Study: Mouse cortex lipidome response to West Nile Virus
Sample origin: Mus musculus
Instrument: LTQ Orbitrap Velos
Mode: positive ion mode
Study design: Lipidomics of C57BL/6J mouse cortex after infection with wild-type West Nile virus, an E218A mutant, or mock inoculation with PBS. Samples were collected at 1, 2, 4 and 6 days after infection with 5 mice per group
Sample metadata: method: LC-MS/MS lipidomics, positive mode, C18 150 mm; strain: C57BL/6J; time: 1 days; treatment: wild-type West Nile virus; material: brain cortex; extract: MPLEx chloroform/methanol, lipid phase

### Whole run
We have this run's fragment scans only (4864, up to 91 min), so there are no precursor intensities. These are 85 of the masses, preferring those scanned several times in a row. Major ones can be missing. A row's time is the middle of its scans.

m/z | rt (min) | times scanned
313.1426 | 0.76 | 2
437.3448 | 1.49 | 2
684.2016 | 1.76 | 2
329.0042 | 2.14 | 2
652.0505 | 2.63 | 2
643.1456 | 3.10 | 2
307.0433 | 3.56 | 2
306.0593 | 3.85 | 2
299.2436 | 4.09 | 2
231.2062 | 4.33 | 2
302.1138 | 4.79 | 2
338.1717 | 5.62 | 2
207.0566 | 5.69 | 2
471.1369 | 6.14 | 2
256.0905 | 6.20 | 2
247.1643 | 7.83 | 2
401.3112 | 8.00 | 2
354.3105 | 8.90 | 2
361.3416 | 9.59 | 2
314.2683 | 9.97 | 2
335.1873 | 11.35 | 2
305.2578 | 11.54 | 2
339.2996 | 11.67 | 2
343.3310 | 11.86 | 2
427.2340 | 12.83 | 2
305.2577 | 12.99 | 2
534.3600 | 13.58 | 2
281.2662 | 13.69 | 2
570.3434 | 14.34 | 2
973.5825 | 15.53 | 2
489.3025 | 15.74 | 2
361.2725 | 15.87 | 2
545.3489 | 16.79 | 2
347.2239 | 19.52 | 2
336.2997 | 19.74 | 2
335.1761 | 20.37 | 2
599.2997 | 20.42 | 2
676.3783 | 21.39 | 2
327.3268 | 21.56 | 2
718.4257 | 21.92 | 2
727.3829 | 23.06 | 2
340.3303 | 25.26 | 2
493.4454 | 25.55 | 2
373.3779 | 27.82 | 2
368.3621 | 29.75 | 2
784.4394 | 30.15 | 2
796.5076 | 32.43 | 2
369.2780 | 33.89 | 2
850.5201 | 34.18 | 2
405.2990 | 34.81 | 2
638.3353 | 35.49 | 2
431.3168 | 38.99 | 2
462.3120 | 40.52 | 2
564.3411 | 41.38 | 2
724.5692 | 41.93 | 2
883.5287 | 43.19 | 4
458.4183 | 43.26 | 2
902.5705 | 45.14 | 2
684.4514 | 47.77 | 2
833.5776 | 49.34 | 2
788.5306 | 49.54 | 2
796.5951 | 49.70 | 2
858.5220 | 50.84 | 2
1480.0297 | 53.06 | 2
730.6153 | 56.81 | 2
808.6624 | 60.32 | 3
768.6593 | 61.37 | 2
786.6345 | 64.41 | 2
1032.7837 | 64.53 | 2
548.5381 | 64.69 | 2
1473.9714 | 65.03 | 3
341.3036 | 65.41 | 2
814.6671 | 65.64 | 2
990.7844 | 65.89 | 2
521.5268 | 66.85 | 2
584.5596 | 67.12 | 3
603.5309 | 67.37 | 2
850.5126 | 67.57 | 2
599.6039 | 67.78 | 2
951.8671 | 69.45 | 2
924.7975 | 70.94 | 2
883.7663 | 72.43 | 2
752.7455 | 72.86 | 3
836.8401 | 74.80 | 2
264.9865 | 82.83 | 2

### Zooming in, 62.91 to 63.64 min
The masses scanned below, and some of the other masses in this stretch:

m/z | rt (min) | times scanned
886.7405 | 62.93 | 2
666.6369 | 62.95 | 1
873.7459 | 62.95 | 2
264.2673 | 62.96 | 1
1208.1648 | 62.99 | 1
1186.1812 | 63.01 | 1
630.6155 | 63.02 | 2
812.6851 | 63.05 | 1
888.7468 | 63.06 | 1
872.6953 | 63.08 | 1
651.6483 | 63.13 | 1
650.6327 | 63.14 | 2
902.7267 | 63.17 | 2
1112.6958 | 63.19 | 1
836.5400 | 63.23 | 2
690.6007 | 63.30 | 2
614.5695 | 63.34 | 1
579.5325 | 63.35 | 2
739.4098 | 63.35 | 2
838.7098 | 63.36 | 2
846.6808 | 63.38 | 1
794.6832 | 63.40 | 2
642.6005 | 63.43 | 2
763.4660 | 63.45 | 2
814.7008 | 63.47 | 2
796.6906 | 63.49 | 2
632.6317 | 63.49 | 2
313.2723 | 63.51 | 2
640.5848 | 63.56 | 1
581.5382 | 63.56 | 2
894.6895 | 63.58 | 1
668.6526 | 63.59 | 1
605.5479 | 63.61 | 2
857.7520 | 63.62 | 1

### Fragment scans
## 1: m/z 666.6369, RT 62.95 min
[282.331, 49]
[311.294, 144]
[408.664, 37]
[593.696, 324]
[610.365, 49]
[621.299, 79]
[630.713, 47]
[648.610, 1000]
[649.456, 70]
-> Ion formula probably C42H84NO4+.

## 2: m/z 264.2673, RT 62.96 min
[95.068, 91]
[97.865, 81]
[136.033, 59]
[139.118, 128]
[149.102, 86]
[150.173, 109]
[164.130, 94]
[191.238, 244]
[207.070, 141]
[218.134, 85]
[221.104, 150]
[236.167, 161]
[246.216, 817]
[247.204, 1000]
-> Ion formula probably C18H34N+. Another ion of the same compound would help confirm this.

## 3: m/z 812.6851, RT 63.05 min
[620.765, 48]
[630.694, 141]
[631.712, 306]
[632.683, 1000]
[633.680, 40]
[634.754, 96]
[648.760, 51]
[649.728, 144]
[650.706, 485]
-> Ion formula probably C48H92NO8+. What was isolated is the M+2 isotope of that ion. Confidence 0.82.

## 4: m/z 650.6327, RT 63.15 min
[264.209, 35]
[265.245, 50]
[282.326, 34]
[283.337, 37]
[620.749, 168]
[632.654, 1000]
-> Reads as inorganic or metal-containing ion. A better scan would help confirm this. Confidence 0.77.

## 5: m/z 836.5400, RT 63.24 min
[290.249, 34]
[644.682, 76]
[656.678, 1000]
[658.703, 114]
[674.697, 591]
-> Ion formula probably C46H79NO10P+. A better scan would help confirm this. Some main peaks are unassigned, so the spectrum may be mixed.

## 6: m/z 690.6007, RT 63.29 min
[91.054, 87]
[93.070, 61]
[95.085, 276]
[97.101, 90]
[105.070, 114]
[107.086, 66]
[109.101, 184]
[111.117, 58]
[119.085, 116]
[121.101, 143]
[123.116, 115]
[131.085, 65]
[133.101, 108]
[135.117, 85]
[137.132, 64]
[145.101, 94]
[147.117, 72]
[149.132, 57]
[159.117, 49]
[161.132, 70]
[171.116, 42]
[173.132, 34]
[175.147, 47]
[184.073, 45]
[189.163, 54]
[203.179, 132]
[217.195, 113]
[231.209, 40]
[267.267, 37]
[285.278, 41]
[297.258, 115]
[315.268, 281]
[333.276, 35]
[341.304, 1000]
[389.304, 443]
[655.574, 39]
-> Ion formula probably C43H80NO5+.
Assigned peaks: m/z 91.054 C7H7+; m/z 93.070 C7H9+; m/z 95.085 C7H11+; m/z 97.101 C7H13+; m/z 105.070 C8H9+; m/z 107.086 C8H11+; m/z 109.101 C8H13+; m/z 111.117 C8H15+; m/z 119.085 C9H11+; m/z 121.101 C9H13+; m/z 123.116 C9H15+; m/z 131.085 C10H11+; m/z 133.101 C10H13+; m/z 135.117 C10H15+; m/z 137.132 C10H17+; m/z 145.101 C11H13+; m/z 147.117 C11H15+; m/z 149.132 C11H17+; m/z 159.117 C12H15+; m/z 161.132 C12H17+; m/z 171.116 C13H15+; m/z 175.147 C13H19+; m/z 189.163 C14H21+; m/z 203.179 C15H23+; m/z 217.195 C16H25+; m/z 285.278 C18H37O2+; m/z 297.258 C22H33+; m/z 315.268 C22H35O+; m/z 341.304 C21H41O3+; m/z 389.304 C25H41O3+

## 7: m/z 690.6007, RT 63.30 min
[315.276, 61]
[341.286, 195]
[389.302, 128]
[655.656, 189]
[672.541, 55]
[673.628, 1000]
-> Ion formula probably C43H80NO5+.

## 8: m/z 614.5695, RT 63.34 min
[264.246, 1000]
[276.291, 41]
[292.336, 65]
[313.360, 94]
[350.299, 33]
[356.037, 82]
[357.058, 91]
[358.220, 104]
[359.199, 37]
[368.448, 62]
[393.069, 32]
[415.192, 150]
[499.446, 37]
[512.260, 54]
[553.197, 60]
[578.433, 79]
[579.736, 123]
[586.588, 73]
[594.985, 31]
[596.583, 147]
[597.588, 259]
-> Ion formula probably C37H76NO5+. A better scan would help confirm this.

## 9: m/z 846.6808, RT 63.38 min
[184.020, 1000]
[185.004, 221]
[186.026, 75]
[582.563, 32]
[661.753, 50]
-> Ion formula probably C48H95NO8P+. What was isolated is the M+2 isotope of that ion.

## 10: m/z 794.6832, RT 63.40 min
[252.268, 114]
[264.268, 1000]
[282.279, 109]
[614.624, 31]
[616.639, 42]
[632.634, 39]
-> C48H92NO7+; most likely C48H93NO8 as [M+H-H2O]+. No structure assigned. Confidence 0.99.
Assigned peaks: m/z 252.268 C17H34N+; m/z 264.268 C18H34N+; m/z 282.279 C18H36NO+; m/z 616.639 C42H82NO+

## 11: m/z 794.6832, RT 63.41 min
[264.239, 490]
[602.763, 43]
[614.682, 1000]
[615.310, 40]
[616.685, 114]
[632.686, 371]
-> Ion formula C48H92NO7+; adduct and structure open. A better scan would help confirm this.

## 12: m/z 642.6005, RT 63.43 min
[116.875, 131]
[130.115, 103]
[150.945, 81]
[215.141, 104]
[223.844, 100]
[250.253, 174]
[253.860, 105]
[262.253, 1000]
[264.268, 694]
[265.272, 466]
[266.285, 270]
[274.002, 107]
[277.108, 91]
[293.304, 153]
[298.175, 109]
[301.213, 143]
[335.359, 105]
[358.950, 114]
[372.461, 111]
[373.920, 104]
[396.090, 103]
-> Ion formula C39H80NO5+; adduct and structure open. Confidence 0.90. Likely class: Sphingolipids.
Assigned peaks: m/z 250.253 C17H32N+; m/z 262.253 C18H32N+; m/z 264.268 C18H34N+; m/z 266.285 C18H36N+

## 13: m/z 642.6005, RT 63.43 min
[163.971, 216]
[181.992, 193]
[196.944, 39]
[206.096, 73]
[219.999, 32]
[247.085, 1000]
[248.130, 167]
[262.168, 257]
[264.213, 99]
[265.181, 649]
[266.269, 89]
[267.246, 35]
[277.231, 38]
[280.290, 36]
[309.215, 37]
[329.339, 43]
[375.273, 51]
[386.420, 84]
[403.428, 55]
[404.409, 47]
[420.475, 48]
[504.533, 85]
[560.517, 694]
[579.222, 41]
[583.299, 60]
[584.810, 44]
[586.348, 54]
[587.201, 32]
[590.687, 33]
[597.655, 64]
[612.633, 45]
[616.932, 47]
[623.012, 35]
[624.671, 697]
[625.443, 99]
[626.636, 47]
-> Ion formula probably C39H80NO5+.

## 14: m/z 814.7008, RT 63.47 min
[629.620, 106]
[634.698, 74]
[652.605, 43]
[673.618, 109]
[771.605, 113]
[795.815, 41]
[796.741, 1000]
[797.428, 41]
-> Ion formula probably C48H94NO8+. What was isolated is the M+2 isotope of that ion.

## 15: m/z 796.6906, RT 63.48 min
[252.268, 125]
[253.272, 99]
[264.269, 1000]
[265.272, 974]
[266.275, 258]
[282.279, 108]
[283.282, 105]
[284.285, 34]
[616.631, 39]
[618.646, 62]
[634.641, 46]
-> Ion formula probably C48H92NO7+. What was isolated is the M+2 isotope of that ion.

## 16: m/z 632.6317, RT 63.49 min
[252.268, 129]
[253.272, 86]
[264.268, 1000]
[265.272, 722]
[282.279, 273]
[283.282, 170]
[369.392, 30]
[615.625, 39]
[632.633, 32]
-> [M+H-H2O]+ of Cer 18:1;O2/24:0, C42H83NO3 (rule-based lipid annotation).
Assigned peaks: m/z 252.268 C17H34N+; m/z 264.268 C18H34N+; m/z 282.279 C18H36NO+; m/z 632.633 C42H82NO2+ precursor

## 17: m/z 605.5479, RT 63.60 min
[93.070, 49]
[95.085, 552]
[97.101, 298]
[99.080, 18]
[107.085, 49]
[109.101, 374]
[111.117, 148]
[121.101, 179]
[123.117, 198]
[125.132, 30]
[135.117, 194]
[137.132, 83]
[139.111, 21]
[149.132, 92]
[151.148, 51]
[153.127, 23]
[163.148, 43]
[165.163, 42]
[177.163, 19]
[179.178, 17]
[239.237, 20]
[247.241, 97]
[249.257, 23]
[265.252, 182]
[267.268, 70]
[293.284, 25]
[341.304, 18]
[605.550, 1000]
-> C39H73O4+; most likely C39H74O5 as [M+H-H2O]+. No structure assigned. Confidence 0.95.
Assigned peaks: m/z 93.070 C7H9+; m/z 95.085 C7H11+; m/z 97.101 C7H13+; m/z 107.085 C8H11+; m/z 109.101 C8H13+; m/z 111.117 C8H15+; m/z 121.101 C9H13+; m/z 123.117 C9H15+; m/z 125.132 C9H17+; m/z 135.117 C10H15+; m/z 137.132 C10H17+; m/z 149.132 C11H17+; m/z 151.148 C11H19+; m/z 153.127 C10H17O+; m/z 163.148 C12H19+; m/z 165.163 C12H21+; m/z 247.241 C18H31+; m/z 249.257 C18H33+; m/z 265.252 C18H33O+; m/z 267.268 C18H35O+; m/z 293.284 C20H37O+; m/z 605.550 C39H73O4+ precursor

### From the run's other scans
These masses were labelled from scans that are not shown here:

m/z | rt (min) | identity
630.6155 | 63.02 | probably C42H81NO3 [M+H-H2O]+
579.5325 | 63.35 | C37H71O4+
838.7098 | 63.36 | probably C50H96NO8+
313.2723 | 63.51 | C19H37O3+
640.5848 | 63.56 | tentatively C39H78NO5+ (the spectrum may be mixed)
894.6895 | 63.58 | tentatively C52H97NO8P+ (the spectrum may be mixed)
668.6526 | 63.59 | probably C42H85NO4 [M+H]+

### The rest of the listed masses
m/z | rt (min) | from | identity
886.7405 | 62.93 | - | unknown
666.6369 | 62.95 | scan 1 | tentatively C42H84NO4+
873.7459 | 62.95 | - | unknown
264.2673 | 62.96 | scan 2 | tentatively C18H34N+
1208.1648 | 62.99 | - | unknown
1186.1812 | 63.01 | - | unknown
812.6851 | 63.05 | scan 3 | perhaps an isotope peak of C48H92NO8+
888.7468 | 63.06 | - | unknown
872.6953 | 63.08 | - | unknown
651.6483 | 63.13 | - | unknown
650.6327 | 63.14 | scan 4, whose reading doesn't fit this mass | unknown
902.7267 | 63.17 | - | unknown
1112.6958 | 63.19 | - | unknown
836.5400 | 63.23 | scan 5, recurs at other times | tentatively C46H79NO10P+ (the spectrum may be mixed) (perhaps background, or a peak's tail)
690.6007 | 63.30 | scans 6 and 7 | tentatively C43H80NO5+
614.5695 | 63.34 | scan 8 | tentatively C37H76NO5+
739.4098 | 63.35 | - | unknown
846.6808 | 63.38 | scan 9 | perhaps an isotope peak of C48H95NO8P+
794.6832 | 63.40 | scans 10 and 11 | probably C48H93NO8 [M+H-H2O]+
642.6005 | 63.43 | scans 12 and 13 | C39H80NO5+
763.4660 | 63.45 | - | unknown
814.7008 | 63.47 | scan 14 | perhaps an isotope peak of C48H94NO8+
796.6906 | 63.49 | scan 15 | perhaps an isotope peak of C48H92NO7+
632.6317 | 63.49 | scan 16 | Cer 18:1;O2/24:0, C42H83NO3 [M+H-H2O]+
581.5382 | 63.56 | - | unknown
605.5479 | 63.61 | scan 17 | probably C39H74O5 [M+H-H2O]+
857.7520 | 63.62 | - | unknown